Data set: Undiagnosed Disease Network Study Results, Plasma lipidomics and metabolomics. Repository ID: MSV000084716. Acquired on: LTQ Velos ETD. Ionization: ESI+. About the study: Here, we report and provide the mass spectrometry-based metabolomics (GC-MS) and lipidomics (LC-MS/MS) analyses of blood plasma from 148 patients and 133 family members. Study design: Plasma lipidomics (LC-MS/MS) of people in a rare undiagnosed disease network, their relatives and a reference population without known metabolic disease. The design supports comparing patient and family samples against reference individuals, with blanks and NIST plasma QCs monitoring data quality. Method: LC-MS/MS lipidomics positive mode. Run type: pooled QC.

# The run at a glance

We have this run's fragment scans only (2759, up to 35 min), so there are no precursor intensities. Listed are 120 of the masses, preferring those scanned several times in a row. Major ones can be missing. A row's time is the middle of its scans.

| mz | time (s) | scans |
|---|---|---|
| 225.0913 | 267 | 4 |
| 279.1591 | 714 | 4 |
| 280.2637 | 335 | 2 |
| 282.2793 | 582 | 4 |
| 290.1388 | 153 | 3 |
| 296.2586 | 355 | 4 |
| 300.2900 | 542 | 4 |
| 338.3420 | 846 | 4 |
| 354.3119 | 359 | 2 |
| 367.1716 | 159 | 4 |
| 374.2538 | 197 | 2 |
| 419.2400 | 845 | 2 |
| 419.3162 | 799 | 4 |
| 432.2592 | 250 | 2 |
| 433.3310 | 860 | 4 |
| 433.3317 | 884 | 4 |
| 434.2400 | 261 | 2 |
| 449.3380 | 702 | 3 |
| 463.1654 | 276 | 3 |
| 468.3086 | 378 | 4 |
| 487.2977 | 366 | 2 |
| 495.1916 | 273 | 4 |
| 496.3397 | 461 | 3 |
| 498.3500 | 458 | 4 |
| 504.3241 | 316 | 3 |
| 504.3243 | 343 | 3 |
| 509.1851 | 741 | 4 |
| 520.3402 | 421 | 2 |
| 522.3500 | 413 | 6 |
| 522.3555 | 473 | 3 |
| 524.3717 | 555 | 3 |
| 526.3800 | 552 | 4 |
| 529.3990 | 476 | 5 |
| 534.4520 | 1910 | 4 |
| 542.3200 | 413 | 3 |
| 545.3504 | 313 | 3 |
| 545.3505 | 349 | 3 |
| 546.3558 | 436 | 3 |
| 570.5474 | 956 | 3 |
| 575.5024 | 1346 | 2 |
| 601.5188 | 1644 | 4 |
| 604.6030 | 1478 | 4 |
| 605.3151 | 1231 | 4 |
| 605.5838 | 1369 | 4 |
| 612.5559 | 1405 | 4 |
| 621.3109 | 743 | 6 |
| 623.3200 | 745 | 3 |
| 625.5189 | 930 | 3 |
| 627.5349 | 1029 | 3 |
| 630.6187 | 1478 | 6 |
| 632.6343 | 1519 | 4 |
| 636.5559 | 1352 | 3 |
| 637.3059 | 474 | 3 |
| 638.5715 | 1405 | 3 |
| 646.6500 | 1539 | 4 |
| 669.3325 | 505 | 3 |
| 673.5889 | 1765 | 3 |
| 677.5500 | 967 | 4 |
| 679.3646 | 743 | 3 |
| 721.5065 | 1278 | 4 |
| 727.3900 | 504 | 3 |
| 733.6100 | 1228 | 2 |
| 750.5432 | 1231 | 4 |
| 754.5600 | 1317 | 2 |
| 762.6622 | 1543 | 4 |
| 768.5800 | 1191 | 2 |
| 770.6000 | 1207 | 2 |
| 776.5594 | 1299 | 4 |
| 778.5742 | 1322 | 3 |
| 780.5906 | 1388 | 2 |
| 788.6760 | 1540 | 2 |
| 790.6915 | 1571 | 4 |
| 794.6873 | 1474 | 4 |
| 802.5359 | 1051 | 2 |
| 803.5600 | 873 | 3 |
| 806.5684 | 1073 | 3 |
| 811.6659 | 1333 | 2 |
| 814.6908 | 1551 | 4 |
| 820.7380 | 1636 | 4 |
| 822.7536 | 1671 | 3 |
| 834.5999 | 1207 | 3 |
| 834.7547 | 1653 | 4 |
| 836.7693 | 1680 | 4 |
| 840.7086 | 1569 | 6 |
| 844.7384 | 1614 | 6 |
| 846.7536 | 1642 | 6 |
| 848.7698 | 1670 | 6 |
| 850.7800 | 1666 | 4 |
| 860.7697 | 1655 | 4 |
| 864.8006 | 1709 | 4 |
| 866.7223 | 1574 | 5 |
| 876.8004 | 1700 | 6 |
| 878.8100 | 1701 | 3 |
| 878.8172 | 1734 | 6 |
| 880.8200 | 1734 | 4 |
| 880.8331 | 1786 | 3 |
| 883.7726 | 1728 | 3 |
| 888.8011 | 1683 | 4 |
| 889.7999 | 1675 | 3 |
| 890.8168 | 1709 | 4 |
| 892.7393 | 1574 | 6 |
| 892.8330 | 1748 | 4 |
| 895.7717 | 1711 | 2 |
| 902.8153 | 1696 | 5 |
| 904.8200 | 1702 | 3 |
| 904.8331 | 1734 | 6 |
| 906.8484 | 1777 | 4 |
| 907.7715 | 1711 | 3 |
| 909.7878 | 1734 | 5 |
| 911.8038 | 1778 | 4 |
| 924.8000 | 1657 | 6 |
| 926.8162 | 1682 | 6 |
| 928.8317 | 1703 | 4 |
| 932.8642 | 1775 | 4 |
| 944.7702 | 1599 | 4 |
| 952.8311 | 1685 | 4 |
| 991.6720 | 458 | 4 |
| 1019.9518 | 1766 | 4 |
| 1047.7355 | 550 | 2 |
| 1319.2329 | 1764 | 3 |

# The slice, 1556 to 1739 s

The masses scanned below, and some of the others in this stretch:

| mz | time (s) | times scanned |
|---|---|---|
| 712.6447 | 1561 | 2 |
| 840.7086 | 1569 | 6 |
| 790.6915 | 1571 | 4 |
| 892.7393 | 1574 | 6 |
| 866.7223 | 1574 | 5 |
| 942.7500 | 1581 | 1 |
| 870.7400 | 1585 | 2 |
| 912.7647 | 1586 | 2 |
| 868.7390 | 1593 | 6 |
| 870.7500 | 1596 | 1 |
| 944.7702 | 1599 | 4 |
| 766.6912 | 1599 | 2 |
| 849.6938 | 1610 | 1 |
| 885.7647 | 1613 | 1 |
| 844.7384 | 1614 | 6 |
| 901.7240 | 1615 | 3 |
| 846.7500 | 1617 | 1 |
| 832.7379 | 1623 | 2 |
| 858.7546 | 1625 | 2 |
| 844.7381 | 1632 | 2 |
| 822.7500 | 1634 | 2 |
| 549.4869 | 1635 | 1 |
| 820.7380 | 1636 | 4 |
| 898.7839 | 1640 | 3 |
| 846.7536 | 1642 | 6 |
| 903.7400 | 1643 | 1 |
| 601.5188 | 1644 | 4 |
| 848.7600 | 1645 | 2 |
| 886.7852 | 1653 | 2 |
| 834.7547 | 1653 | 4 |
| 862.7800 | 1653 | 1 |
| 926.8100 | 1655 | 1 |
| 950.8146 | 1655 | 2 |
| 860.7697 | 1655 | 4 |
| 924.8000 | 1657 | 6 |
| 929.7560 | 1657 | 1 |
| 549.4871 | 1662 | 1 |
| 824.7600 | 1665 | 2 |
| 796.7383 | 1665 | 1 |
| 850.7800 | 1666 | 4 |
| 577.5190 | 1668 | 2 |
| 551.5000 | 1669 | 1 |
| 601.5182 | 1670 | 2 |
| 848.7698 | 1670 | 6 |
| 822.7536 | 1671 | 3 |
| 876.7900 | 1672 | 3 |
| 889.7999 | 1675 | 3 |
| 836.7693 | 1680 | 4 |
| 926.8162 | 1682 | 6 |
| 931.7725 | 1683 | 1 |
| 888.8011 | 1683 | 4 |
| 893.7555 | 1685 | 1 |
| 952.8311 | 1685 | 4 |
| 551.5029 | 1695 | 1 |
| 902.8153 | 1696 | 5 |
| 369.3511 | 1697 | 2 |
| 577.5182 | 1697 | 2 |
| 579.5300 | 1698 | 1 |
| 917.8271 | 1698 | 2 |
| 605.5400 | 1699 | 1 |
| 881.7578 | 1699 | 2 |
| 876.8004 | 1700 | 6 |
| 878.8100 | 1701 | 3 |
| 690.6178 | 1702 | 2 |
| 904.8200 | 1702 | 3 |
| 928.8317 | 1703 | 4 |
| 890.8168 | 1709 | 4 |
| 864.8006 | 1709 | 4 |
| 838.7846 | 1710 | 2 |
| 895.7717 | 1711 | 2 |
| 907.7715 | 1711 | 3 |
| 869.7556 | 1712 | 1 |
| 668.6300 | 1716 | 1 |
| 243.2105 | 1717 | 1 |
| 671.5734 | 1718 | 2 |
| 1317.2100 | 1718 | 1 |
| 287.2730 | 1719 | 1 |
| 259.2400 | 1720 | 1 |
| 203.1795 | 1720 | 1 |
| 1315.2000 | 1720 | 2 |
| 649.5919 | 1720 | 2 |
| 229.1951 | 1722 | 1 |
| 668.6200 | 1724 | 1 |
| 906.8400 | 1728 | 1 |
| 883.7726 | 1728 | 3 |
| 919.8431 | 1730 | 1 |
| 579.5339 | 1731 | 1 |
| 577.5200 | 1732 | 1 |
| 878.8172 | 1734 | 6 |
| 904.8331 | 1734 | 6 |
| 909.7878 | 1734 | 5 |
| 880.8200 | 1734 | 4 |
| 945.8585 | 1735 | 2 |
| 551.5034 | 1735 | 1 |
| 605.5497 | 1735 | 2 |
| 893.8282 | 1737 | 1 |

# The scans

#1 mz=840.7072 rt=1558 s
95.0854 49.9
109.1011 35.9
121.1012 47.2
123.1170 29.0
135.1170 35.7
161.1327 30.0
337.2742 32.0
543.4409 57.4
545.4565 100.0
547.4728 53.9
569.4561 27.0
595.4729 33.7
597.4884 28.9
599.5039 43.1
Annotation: Lipid: TG 50:6 (C53H90O6, [M+NH4]+).
Peaks:
  95.0854: C7H11+
  109.1011: C8H13+
  121.1012: C9H13+
  123.1170: C9H15+
  135.1170: C10H15+
  161.1327: C12H17+
  337.2742: C21H37O3+
  543.4409: C35H59O4+
  545.4565: C35H61O4+
  547.4728: C35H63O4+
  569.4561: C37H61O4+
  595.4729: C39H63O4+
  597.4884: C39H65O4+
  599.5039: C39H67O4+

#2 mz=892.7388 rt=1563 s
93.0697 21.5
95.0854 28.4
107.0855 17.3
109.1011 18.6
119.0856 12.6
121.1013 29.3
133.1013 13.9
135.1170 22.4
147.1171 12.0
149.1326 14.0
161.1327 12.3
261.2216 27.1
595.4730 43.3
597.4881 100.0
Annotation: Lipid: TG 54:8 (C57H94O6, [M+NH4]+). Only the total of carbons and double bonds is known.
Peaks:
  93.0697: C7H9+
  95.0854: C7H11+
  107.0855: C8H11+
  109.1011: C8H13+
  119.0856: C9H11+
  121.1013: C9H13+
  133.1013: C10H13+
  135.1170: C10H15+
  147.1171: C11H15+
  149.1326: C11H17+
  161.1327: C12H17+
  261.2216: C18H29O+
  595.4730: C39H63O4+
  597.4881: C39H65O4+

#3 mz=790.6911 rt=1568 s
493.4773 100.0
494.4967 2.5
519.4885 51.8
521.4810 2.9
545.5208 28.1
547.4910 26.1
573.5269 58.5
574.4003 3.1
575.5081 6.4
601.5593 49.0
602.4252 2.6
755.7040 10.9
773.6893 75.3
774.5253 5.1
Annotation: Composition C49H92NO6+; not identified further. This scan alone may not settle the call.

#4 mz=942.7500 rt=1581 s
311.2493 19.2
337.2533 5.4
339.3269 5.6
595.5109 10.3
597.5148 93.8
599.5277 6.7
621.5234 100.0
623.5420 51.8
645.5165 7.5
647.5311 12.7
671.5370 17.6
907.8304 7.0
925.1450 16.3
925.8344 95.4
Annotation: Ion formula probably C61H100NO6+. This scan alone may not settle the call.

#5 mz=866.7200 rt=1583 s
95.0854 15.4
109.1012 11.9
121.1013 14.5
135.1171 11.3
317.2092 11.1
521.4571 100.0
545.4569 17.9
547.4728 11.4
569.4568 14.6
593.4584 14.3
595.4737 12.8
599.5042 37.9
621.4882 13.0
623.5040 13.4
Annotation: Lipid: TG 52:7 (C55H92O6, [M+NH4]+).
Peaks:
  95.0854: C7H11+
  109.1012: C8H13+
  121.1013: C9H13+
  135.1171: C10H15+
  521.4571: C33H61O4+
  545.4569: C35H61O4+
  547.4728: C35H63O4+
  569.4568: C37H61O4+
  593.4584: C39H61O4+
  595.4737: C39H63O4+
  599.5042: C39H67O4+
  621.4882: C41H65O4+
  623.5040: C41H67O4+

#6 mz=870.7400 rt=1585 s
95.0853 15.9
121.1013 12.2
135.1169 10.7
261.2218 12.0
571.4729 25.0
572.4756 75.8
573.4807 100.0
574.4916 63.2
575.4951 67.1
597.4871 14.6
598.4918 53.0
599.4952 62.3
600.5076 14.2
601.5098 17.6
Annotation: By mass alone: 135.1169 C10H15+, 121.1013 C9H13+, 95.0853 C7H11+. Formula: undetermined. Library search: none.

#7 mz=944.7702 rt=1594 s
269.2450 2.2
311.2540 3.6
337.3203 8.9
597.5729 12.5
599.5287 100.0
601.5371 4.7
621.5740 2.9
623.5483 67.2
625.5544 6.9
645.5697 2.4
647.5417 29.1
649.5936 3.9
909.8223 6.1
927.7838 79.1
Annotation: Composition C61H102NO6+; not identified further. Class: Glycerolipids. This scan alone may not settle the call.
Peaks:
  599.5287: C39H69NO3+•
  601.5371: C43H69O+
  647.5417: C44H71O3+

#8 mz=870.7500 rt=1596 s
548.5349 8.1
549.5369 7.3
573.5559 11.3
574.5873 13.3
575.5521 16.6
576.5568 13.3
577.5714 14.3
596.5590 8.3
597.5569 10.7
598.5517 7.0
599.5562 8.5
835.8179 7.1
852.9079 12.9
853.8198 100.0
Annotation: Ion formula probably C55H98NO6+. The selected precursor is its M+2 isotope peak.

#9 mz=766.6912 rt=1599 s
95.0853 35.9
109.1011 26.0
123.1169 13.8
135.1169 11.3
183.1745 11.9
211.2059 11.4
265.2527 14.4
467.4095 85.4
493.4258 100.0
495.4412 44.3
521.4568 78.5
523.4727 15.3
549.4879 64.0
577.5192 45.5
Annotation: Level 3: TG 44:1 | C47H88O6 | [M+NH4]+.
Peaks:
  95.0853: C7H11+
  109.1011: C8H13+
  123.1169: C9H15+
  135.1169: C10H15+
  183.1745: C12H23O+
  211.2059: C14H27O+
  265.2527: C18H33O+
  467.4095: C29H55O4+
  493.4258: C31H57O4+
  495.4412: C31H59O4+
  521.4568: C33H61O4+
  523.4727: C33H63O4+
  549.4879: C35H65O4+
  577.5192: C37H69O4+

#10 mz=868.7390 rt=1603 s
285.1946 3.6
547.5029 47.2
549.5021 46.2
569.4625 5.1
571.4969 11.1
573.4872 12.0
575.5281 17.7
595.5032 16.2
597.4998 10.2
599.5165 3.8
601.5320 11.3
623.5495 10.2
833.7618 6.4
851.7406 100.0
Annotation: Composition C55H98NO6+; not identified further. This scan alone may not settle the call.

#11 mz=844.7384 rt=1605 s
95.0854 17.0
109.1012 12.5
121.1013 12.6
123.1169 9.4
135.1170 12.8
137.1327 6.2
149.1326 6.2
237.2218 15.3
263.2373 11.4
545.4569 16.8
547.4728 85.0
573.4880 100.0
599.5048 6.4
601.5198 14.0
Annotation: Lipid: TG 50:4 (C53H94O6, [M+NH4]+).
Peaks:
  95.0854: C7H11+
  109.1012: C8H13+
  121.1013: C9H13+
  123.1169: C9H15+
  135.1170: C10H15+
  137.1327: C10H17+
  149.1326: C11H17+
  237.2218: C16H29O+
  263.2373: C18H31O+
  545.4569: C35H61O4+
  547.4728: C35H63O4+
  573.4880: C37H65O4+
  599.5048: C39H67O4+
  601.5198: C39H69O4+

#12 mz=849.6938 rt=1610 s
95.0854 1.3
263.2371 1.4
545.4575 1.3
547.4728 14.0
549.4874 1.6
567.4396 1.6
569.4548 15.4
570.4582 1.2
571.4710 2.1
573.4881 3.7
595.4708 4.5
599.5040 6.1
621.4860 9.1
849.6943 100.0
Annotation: Elutes with scan 11, and together they fit one molecule, C53H94O6, as [M+NH4]+ there and [M+Na]+ here. So this ion is probably C53H94NaO6+.
Peaks:
  95.0854: C7H11+
  263.2371: C18H31O+
  545.4575: C35H61O4+
  547.4728: C35H63O4+
  621.4860: C39H66NaO4+
  849.6943: C53H94NaO6+ precursor

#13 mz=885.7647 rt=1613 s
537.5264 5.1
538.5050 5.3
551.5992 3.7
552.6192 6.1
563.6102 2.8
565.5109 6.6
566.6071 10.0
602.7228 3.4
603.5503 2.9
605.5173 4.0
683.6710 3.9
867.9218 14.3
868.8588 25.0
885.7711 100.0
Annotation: Ion formula probably C55H101N2O6+. This ion alone may not settle the call.

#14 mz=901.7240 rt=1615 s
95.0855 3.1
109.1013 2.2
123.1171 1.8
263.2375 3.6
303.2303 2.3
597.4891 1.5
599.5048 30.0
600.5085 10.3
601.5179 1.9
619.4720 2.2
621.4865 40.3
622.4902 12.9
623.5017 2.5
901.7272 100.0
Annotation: Ion formula probably C57H98NaO6+.
Peaks:
  95.0855: C7H11+
  109.1013: C8H13+
  123.1171: C9H15+
  263.2375: C18H31O+
  303.2303: C18H32NaO2+
  599.5048: C39H67O4+
  901.7272: C57H98NaO6+ precursor

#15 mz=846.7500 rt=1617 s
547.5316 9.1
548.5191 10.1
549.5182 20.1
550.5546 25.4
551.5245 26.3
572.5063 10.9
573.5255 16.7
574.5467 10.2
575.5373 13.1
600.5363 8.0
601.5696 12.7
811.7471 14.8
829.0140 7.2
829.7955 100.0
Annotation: Composition C53H100NO6+; not identified further. This scan alone may not settle the call. Much of the strong signal is not assigned to this ion.

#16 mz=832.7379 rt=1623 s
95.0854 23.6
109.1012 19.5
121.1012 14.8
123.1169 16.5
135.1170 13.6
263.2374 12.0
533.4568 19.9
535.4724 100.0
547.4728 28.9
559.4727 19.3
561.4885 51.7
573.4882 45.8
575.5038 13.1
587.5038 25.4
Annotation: Lipid: TG 49:3 (C52H94O6, [M+NH4]+).
Peaks:
  95.0854: C7H11+
  109.1012: C8H13+
  121.1012: C9H13+
  123.1169: C9H15+
  135.1170: C10H15+
  263.2374: C18H31O+
  533.4568: C34H61O4+
  535.4724: C34H63O4+
  547.4728: C35H63O4+
  559.4727: C36H63O4+
  561.4885: C36H65O4+
  573.4882: C37H65O4+
  575.5038: C37H67O4+
  587.5038: C38H67O4+

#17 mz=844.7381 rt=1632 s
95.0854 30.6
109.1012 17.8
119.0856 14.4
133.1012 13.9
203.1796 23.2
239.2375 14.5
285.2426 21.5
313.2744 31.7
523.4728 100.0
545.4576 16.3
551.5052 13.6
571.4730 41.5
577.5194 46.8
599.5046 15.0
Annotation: [M+NH4]+ of TG 50:4, C53H94O6 (rule-based lipid annotation).
Peaks:
  95.0854: C7H11+
  109.1012: C8H13+
  119.0856: C9H11+
  133.1012: C10H13+
  203.1796: C15H23+
  239.2375: C16H31O+
  285.2426: C17H33O3+
  313.2744: C19H37O3+
  523.4728: C33H63O4+
  545.4576: C35H61O4+
  551.5052: C35H67O4+
  571.4730: C37H63O4+
  577.5194: C37H69O4+
  599.5046: C39H67O4+

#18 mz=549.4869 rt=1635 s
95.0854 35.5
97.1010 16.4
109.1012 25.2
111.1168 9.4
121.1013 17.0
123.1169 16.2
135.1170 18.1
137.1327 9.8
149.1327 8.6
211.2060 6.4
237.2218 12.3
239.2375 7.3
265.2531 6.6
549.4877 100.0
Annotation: Composition C35H65O4+; not identified further. Class: Glycerolipids.
Peaks:
  95.0854: C7H11+
  97.1010: C7H13+
  109.1012: C8H13+
  111.1168: C8H15+
  121.1013: C9H13+
  123.1169: C9H15+
  135.1170: C10H15+
  137.1327: C10H17+
  149.1327: C11H17+
  211.2060: C14H27O+
  237.2218: C16H29O+
  239.2375: C16H31O+
  265.2531: C18H33O+
  549.4877: C35H65O4+ precursor

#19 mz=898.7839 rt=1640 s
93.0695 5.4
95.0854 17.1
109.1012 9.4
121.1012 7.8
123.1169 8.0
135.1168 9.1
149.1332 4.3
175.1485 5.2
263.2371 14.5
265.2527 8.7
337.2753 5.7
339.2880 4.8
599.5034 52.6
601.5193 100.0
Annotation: Lipid: TG 54:5 (C57H100O6, [M+NH4]+).
Peaks:
  93.0695: C7H9+
  95.0854: C7H11+
  109.1012: C8H13+
  121.1012: C9H13+
  123.1169: C9H15+
  135.1168: C10H15+
  149.1332: C11H17+
  175.1485: C13H19+
  263.2371: C18H31O+
  265.2527: C18H33O+
  337.2753: C21H37O3+
  599.5034: C39H67O4+
  601.5193: C39H69O4+

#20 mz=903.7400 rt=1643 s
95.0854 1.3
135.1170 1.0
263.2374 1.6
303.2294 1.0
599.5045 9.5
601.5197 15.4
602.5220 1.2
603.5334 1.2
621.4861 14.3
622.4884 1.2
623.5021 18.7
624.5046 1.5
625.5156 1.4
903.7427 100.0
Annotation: Elutes with scan 19, and the two masses fit one molecule, C57H100O6, as [M+NH4]+ there and [M+Na]+ here. The ion is then C57H100NaO6+.
Peaks:
  95.0854: C7H11+
  135.1170: C10H15+
  263.2374: C18H31O+
  303.2294: C18H32NaO2+
  599.5045: C39H67O4+
  625.5156: C39H70NaO4+
  903.7427: C57H100NaO6+ precursor

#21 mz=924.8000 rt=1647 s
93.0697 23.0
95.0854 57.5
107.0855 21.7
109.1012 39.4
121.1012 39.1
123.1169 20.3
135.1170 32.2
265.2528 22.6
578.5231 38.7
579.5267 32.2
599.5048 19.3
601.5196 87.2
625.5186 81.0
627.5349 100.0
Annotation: Level 3: TG 56:6 | C59H102O6 | [M+NH4]+. Only the total of carbons and double bonds is known.
Peaks:
  93.0697: C7H9+
  95.0854: C7H11+
  107.0855: C8H11+
  109.1012: C8H13+
  121.1012: C9H13+
  123.1169: C9H15+
  135.1170: C10H15+
  265.2528: C18H33O+
  599.5048: C39H67O4+
  601.5196: C39H69O4+
  625.5186: C41H69O4+
  627.5349: C41H71O4+

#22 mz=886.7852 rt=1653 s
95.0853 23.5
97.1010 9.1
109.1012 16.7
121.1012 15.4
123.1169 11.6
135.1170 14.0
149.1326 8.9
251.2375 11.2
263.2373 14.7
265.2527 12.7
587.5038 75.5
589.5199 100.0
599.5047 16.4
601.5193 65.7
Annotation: triacylglycerol; TG 53:4; C56H100O6; [M+NH4]+.
Peaks:
  95.0853: C7H11+
  97.1010: C7H13+
  109.1012: C8H13+
  121.1012: C9H13+
  123.1169: C9H15+
  135.1170: C10H15+
  149.1326: C11H17+
  251.2375: C17H31O+
  263.2373: C18H31O+
  265.2527: C18H33O+
  587.5038: C38H67O4+
  589.5199: C38H69O4+
  599.5047: C39H67O4+
  601.5193: C39H69O4+

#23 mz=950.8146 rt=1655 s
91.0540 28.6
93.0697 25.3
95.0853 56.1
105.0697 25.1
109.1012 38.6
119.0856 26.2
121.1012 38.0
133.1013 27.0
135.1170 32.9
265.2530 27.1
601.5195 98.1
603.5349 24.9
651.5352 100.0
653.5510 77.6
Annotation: triacylglycerol; TG 58:7; C61H104O6; [M+NH4]+.
Peaks:
  91.0540: C7H7+
  93.0697: C7H9+
  95.0853: C7H11+
  105.0697: C8H9+
  109.1012: C8H13+
  119.0856: C9H11+
  121.1012: C9H13+
  133.1013: C10H13+
  135.1170: C10H15+
  265.2530: C18H33O+
  601.5195: C39H69O4+
  603.5349: C39H71O4+
  651.5352: C43H71O4+
  653.5510: C43H73O4+

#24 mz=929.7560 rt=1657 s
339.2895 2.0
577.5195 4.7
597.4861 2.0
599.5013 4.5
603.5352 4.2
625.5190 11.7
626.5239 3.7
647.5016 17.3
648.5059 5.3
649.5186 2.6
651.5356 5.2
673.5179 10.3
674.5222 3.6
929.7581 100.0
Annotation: Comes out with scan 21, and together they fit one molecule, C59H102O6, as [M+NH4]+ there and [M+Na]+ here. The ion is then C59H102NaO6+.
Peaks:
  339.2895: C21H39O3+
  673.5179: C43H70NaO4+
  929.7581: C59H102NaO6+ precursor

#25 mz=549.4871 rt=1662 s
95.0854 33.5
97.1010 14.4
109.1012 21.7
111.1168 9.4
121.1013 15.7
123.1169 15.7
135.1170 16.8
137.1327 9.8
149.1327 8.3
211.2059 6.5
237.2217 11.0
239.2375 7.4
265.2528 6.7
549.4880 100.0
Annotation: Composition C35H65O4+; not identified further. Class: Glycerolipids.
Peaks:
  95.0854: C7H11+
  97.1010: C7H13+
  109.1012: C8H13+
  111.1168: C8H15+
  121.1013: C9H13+
  123.1169: C9H15+
  135.1170: C10H15+
  137.1327: C10H17+
  149.1327: C11H17+
  211.2059: C14H27O+
  237.2217: C16H29O+
  239.2375: C16H31O+
  265.2528: C18H33O+
  549.4880: C35H65O4+ precursor

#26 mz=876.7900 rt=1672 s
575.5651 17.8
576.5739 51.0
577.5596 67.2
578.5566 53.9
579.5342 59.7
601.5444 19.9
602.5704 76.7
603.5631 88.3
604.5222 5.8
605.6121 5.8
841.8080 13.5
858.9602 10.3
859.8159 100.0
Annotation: Ion formula probably C55H104NO6+. The selected precursor is its M+2 isotope peak.

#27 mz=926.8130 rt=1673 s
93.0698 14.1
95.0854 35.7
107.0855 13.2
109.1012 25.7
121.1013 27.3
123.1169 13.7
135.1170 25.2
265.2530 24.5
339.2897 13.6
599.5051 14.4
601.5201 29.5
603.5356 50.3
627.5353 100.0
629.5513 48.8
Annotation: triacylglycerol; TG 56:5; C59H104O6; [M+NH4]+.
Peaks:
  93.0698: C7H9+
  95.0854: C7H11+
  107.0855: C8H11+
  109.1012: C8H13+
  121.1013: C9H13+
  123.1169: C9H15+
  135.1170: C10H15+
  265.2530: C18H33O+
  339.2897: C21H39O3+
  599.5051: C39H67O4+
  601.5201: C39H69O4+
  603.5356: C39H71O4+
  627.5353: C41H71O4+
  629.5513: C41H73O4+

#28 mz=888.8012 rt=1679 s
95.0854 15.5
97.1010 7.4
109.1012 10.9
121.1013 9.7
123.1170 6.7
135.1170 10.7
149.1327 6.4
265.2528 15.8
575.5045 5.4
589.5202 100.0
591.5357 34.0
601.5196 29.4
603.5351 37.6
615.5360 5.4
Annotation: Level 3: TG 53:3 | C56H102O6 | [M+NH4]+.
Peaks:
  95.0854: C7H11+
  97.1010: C7H13+
  109.1012: C8H13+
  121.1013: C9H13+
  123.1170: C9H15+
  135.1170: C10H15+
  149.1327: C11H17+
  265.2528: C18H33O+
  575.5045: C37H67O4+
  589.5202: C38H69O4+
  591.5357: C38H71O4+
  601.5196: C39H69O4+
  603.5351: C39H71O4+
  615.5360: C40H71O4+

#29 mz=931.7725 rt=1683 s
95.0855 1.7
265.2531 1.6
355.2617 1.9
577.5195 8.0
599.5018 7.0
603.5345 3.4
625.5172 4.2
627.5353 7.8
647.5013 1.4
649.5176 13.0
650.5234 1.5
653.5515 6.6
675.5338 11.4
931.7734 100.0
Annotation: Appears at about the same time as scan 27, and together they fit one molecule, C59H104O6, as [M+NH4]+ there and [M+Na]+ here. So this ion is probably C59H104NaO6+.
Peaks:
  95.0855: C7H11+
  265.2531: C18H33O+
  355.2617: C22H36NaO2+
  647.5013: C41H68NaO4+
  653.5515: C43H73O4+
  675.5338: C43H72NaO4+
  931.7734: C59H104NaO6+ precursor

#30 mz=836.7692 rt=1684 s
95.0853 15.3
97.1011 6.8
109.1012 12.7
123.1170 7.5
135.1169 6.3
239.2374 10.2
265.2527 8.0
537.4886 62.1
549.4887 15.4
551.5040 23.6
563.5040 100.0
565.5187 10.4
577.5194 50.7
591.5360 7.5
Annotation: Level 3: TG 49:1 | C52H98O6 | [M+NH4]+.
Peaks:
  95.0853: C7H11+
  97.1011: C7H13+
  109.1012: C8H13+
  123.1170: C9H15+
  135.1169: C10H15+
  239.2374: C16H31O+
  265.2527: C18H33O+
  537.4886: C34H65O4+
  549.4887: C35H65O4+
  551.5040: C35H67O4+
  563.5040: C36H67O4+
  565.5187: C36H69O4+
  577.5194: C37H69O4+
  591.5360: C38H71O4+

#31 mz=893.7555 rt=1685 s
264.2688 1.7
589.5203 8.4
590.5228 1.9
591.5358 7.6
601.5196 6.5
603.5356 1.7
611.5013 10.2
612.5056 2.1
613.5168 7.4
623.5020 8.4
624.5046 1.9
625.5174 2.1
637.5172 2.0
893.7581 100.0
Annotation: Elutes with scan 28, and together they fit one molecule, C56H102O6, as [M+NH4]+ there and [M+Na]+ here. The ion is then C56H102NaO6+.
Peaks:
  589.5203: C38H69O4+
  591.5358: C38H71O4+
  603.5356: C39H71O4+
  623.5020: C39H68NaO4+
  637.5172: C40H70NaO4+
  893.7581: C56H102NaO6+ precursor

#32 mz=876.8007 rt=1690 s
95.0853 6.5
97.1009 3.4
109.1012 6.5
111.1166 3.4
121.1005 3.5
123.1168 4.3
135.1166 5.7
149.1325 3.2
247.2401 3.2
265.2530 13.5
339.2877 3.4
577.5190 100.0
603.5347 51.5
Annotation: [M+NH4]+ of TG 52:2, C55H102O6 (rule-based lipid annotation).
Peaks:
  95.0853: C7H11+
  109.1012: C8H13+
  123.1168: C9H15+
  135.1166: C10H15+
  265.2530: C18H33O+
  577.5190: C37H69O4+
  603.5347: C39H71O4+

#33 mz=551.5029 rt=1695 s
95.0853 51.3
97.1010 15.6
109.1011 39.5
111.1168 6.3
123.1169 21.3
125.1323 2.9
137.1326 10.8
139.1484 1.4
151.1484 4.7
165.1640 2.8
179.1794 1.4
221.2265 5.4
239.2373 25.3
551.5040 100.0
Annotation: Composition C35H67O4+; not identified further. Class: Glycerolipids.
Peaks:
  95.0853: C7H11+
  97.1010: C7H13+
  109.1011: C8H13+
  111.1168: C8H15+
  123.1169: C9H15+
  125.1323: C9H17+
  137.1326: C10H17+
  151.1484: C11H19+
  165.1640: C12H21+
  221.2265: C16H29+
  239.2373: C16H31O+
  551.5040: C35H67O4+ precursor

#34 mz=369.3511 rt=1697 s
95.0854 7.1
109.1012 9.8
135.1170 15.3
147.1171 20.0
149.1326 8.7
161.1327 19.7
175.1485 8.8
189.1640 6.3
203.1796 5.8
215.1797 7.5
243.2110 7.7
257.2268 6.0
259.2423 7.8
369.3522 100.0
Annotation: Composition C27H45+; not identified further. Class: Steroids and steroid derivatives. May be an in-source fragment.
Peaks:
  95.0854: C7H11+
  109.1012: C8H13+
  135.1170: C10H15+
  147.1171: C11H15+
  149.1326: C11H17+
  161.1327: C12H17+
  175.1485: C13H19+
  189.1640: C14H21+
  203.1796: C15H23+
  215.1797: C16H23+
  243.2110: C18H27+
  257.2268: C19H29+
  259.2423: C19H31+
  369.3522: C27H45+ precursor

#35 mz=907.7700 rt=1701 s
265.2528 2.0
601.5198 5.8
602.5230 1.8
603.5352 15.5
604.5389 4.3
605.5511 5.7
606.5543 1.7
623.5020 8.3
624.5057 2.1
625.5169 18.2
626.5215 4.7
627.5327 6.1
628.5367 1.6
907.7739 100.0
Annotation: Likely formula C57H104O6 ([M+Na]+, ion C57H104NaO6+). Class: Glycerolipids.
Peaks:
  265.2528: C18H33O+
  601.5198: C39H69O4+
  605.5511: C39H73O4+
  623.5020: C39H68NaO4+
  907.7739: C57H104NaO6+ precursor

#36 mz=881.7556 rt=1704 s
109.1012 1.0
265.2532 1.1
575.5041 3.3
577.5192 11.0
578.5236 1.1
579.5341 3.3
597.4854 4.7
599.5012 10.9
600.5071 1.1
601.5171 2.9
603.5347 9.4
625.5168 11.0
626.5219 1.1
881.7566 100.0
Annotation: This mass peaks at the same time as that of scan 32, and together they fit one molecule, C55H102O6, as [M+NH4]+ there and [M+Na]+ here. So this ion is probably C55H102NaO6+.
Peaks:
  109.1012: C8H13+
  265.2532: C18H33O+
  575.5041: C37H67O4+
  597.4854: C37H66NaO4+
  625.5168: C39H70NaO4+
  881.7566: C55H102NaO6+ precursor

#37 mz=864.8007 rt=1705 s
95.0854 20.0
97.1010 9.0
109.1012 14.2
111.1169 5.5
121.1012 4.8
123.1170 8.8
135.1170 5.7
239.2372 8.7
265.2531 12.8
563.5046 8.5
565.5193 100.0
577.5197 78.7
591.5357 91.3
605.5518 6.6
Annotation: Level 3: TG 51:1 | C54H102O6 | [M+NH4]+.
Peaks:
  95.0854: C7H11+
  97.1010: C7H13+
  109.1012: C8H13+
  111.1169: C8H15+
  121.1012: C9H13+
  123.1170: C9H15+
  135.1170: C10H15+
  239.2372: C16H31O+
  265.2531: C18H33O+
  563.5046: C36H67O4+
  565.5193: C36H69O4+
  577.5197: C37H69O4+
  591.5357: C38H71O4+
  605.5518: C39H73O4+

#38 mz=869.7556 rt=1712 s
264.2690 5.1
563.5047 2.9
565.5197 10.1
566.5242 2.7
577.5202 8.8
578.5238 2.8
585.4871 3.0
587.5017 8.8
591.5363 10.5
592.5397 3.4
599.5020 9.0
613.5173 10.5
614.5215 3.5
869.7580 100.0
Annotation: Comes out with scan 37, and together they fit one molecule, C54H102O6, as [M+NH4]+ there and [M+Na]+ here. That would make the ion C54H102NaO6+.
Peaks:
  563.5047: C36H67O4+
  565.5197: C36H69O4+
  577.5202: C37H69O4+
  585.4871: C36H66NaO4+
  591.5363: C38H71O4+
  599.5020: C37H68NaO4+
  613.5173: C38H70NaO4+
  869.7580: C54H102NaO6+ precursor

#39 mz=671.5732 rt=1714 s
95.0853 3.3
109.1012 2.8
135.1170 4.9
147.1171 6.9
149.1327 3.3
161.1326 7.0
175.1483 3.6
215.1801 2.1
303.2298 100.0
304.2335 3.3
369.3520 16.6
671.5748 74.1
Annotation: C45H76O2, [M+Na]+: CE 18:2 or an isomer (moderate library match). (cholesteryl ester).
Peaks:
  161.1326: C12H17+
  303.2298: C18H32NaO2+
  369.3520: C27H45+
  671.5748: C45H76NaO2+ precursor

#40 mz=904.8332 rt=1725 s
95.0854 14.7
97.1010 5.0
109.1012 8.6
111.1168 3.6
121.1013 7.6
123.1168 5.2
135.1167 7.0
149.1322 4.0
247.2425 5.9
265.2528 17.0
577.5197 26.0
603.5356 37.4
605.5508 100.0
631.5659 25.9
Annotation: [M+NH4]+ of TG 54:2, C57H106O6 (rule-based lipid annotation).
Peaks:
  95.0854: C7H11+
  97.1010: C7H13+
  109.1012: C8H13+
  121.1013: C9H13+
  123.1168: C9H15+
  135.1167: C10H15+
  149.1322: C11H17+
  247.2425: C18H31+
  265.2528: C18H33O+
  577.5197: C37H69O4+
  603.5356: C39H71O4+
  605.5508: C39H73O4+
  631.5659: C41H75O4+

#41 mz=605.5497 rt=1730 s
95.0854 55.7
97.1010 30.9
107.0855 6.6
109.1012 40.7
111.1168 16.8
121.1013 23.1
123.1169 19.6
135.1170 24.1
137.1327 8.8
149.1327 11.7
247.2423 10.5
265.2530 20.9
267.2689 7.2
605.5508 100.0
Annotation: Composition C39H73O4+; not identified further. Class: Glycerolipids.
Peaks:
  95.0854: C7H11+
  97.1010: C7H13+
  107.0855: C8H11+
  109.1012: C8H13+
  111.1168: C8H15+
  121.1013: C9H13+
  123.1169: C9H15+
  135.1170: C10H15+
  137.1327: C10H17+
  149.1327: C11H17+
  247.2423: C18H31+
  265.2530: C18H33O+
  267.2689: C18H35O+
  605.5508: C39H73O4+ precursor

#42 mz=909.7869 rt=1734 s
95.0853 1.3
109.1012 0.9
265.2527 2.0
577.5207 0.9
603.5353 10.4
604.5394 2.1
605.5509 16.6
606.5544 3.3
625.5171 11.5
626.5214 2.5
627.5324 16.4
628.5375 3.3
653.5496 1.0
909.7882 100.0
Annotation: Elutes with scan 40, and together they fit one molecule, C57H106O6, as [M+NH4]+ there and [M+Na]+ here. That would make the ion C57H106NaO6+.
Peaks:
  95.0853: C7H11+
  109.1012: C8H13+
  265.2527: C18H33O+
  577.5207: C37H69O4+
  625.5171: C39H70NaO4+
  653.5496: C41H74NaO4+
  909.7882: C57H106NaO6+ precursor

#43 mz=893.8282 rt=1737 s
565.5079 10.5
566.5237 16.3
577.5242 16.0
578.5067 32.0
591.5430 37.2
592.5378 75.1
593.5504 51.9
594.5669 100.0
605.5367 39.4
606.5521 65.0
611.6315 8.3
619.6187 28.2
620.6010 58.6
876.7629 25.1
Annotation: Ion formula probably C55H109N2O6+. This ion alone may not settle the call.

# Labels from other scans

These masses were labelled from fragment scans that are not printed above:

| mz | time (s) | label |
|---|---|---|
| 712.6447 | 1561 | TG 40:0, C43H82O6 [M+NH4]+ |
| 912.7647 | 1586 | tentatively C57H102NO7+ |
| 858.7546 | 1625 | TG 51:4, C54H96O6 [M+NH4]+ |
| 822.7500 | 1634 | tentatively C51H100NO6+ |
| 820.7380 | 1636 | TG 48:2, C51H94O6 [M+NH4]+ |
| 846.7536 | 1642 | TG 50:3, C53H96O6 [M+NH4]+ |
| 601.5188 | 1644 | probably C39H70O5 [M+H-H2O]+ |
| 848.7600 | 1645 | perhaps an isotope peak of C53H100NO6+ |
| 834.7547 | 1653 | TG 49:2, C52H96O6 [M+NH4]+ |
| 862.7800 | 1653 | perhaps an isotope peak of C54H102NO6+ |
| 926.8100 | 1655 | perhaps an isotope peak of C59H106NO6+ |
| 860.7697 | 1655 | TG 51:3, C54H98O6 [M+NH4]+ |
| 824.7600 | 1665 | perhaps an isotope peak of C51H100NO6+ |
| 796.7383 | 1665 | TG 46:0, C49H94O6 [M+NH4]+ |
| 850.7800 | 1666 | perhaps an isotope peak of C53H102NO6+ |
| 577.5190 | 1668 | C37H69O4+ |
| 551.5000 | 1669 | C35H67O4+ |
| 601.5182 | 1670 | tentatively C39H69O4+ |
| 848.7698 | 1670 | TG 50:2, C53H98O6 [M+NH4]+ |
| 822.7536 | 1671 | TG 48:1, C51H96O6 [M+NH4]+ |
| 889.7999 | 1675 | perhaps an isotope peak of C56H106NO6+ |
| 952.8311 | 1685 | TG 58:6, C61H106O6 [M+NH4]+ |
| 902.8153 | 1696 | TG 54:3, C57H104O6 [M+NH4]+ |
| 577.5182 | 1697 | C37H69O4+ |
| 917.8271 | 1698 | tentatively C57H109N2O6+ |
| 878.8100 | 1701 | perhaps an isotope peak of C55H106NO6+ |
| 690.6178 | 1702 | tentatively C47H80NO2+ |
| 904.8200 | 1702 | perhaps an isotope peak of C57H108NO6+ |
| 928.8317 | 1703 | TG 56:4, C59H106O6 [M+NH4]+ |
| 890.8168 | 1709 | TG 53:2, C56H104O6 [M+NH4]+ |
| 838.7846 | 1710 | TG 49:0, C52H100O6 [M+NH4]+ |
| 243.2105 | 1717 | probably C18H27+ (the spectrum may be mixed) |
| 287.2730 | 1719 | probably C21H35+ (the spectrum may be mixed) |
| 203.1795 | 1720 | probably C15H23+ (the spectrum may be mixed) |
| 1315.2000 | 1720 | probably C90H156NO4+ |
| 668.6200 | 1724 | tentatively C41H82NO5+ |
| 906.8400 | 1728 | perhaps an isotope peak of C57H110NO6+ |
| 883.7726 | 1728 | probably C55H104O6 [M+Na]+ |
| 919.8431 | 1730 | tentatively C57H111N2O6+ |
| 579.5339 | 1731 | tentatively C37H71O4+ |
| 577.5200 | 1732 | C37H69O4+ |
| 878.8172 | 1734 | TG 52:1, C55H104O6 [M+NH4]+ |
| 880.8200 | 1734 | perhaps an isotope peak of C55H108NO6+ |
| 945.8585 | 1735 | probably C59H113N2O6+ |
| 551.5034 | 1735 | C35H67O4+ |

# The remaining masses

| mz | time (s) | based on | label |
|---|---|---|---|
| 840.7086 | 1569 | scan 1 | TG 50:6, C53H90O6 [M+NH4]+ |
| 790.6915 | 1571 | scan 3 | probably C49H92NO6+ |
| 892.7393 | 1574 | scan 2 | TG 54:8, C57H94O6 [M+NH4]+ |
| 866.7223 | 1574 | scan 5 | TG 52:7, C55H92O6 [M+NH4]+ |
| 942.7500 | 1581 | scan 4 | tentatively C61H100NO6+ |
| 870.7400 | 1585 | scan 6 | no label |
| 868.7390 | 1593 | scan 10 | probably C55H98NO6+ |
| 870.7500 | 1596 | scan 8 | perhaps an isotope peak of C55H98NO6+ |
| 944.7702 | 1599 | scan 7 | probably C61H102NO6+ |
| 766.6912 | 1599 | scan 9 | TG 44:1, C47H88O6 [M+NH4]+ |
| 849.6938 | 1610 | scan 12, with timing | probably [M+Na]+ of the molecule that gives 844.7384 (TG 50:4) |
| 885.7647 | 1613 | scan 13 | tentatively C55H101N2O6+ |
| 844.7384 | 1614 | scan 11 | TG 50:4, C53H94O6 [M+NH4]+ |
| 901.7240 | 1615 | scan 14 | tentatively C57H98NaO6+ |
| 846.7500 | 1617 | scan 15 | probably C53H100NO6+ (the spectrum may be mixed) |
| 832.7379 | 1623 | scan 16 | TG 49:3, C52H94O6 [M+NH4]+ |
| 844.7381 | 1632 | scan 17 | TG 50:4, C53H94O6 [M+NH4]+ |
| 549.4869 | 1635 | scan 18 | C35H65O4+ |
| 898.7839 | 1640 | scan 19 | TG 54:5, C57H100O6 [M+NH4]+ |
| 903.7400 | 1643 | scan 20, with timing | probably [M+Na]+ of the molecule that gives 898.7839 (TG 54:5) |
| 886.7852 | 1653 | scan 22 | TG 53:4, C56H100O6 [M+NH4]+ |
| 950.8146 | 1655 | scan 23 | TG 58:7, C61H104O6 [M+NH4]+ |
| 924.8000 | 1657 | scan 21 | TG 56:6, C59H102O6 [M+NH4]+ |
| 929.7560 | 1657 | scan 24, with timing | probably [M+Na]+ of the molecule that gives 924.8000 (TG 56:6) |
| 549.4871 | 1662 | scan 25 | C35H65O4+ |
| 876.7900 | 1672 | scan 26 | perhaps an isotope peak of C55H104NO6+ |
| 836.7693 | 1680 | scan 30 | TG 49:1, C52H98O6 [M+NH4]+ |
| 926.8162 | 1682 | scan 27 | TG 56:5, C59H104O6 [M+NH4]+ |
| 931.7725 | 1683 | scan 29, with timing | probably [M+Na]+ of the molecule that gives 926.8162 (TG 56:5) |
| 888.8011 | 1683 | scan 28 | TG 53:3, C56H102O6 [M+NH4]+ |
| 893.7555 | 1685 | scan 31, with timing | probably [M+Na]+ of the molecule that gives 888.8011 (TG 53:3) |
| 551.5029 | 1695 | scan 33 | C35H67O4+ |
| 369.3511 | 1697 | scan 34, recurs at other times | C27H45+ (perhaps background, or a peak's tail) |
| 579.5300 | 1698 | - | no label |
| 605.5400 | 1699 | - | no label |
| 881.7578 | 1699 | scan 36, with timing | probably [M+Na]+ of the molecule that gives 876.8004 (TG 52:2) |
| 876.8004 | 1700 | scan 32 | TG 52:2, C55H102O6 [M+NH4]+ |
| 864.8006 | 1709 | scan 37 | TG 51:1, C54H102O6 [M+NH4]+ |
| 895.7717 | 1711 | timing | probably [M+Na]+ of the molecule that gives 890.8168 (TG 53:2) |
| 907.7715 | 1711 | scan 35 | probably C57H104O6 [M+Na]+ |
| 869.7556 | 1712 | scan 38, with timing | probably [M+Na]+ of the molecule that gives 864.8006 (TG 51:1) |
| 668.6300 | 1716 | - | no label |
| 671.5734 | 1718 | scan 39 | tentatively CE 18:2 or an isomer, C45H76O2 [M+Na]+ |
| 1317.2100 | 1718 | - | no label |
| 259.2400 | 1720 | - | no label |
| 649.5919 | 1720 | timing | probably [M+H]+ of the molecule that gives 671.5734 (tentatively CE 18:2 or an isomer) |
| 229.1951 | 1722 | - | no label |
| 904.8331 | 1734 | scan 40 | TG 54:2, C57H106O6 [M+NH4]+ |
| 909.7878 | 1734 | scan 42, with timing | probably [M+Na]+ of the molecule that gives 904.8331 (TG 54:2) |
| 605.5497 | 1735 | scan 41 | C39H73O4+ |
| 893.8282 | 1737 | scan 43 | tentatively C55H109N2O6+ |

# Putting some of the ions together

- At 1614 s, 2 masses probably come from one molecule, TG 50:4 (C53H94O6): 844.7384 [M+NH4]+ and 849.6938 [M+Na]+.
- At 1640 s, 2 masses probably come from one molecule, TG 54:5 (C57H100O6): 898.7839 [M+NH4]+ and 903.7400 [M+Na]+.
- At 1657 s, 2 masses probably come from one molecule, TG 56:6 (C59H102O6): 924.8000 [M+NH4]+ and 929.7560 [M+Na]+.
- At 1682 s, 2 masses probably come from one molecule, TG 56:5 (C59H104O6): 926.8162 [M+NH4]+ and 931.7725 [M+Na]+.
- At 1683 s, 2 masses probably come from one molecule, TG 53:3 (C56H102O6): 888.8011 [M+NH4]+ and 893.7555 [M+Na]+.
- At 1700 s, 2 masses probably come from one molecule, TG 52:2 (C55H102O6): 876.8004 [M+NH4]+ and 881.7578 [M+Na]+.
- At 1709 s, 2 masses probably come from one molecule, TG 53:2 (C56H104O6): 890.8168 [M+NH4]+ and 895.7717 [M+Na]+.
- At 1709 s, 2 masses probably come from one molecule, TG 51:1 (C54H102O6): 864.8006 [M+NH4]+ and 869.7556 [M+Na]+.
- At 1718 s, 2 masses probably come from one molecule, tentatively CE 18:2 or an isomer (C45H76O2): 671.5734 [M+Na]+ and 649.5919 [M+H]+.
- At 1734 s, 2 masses probably come from one molecule, TG 54:2 (C57H106O6): 904.8331 [M+NH4]+ and 909.7878 [M+Na]+.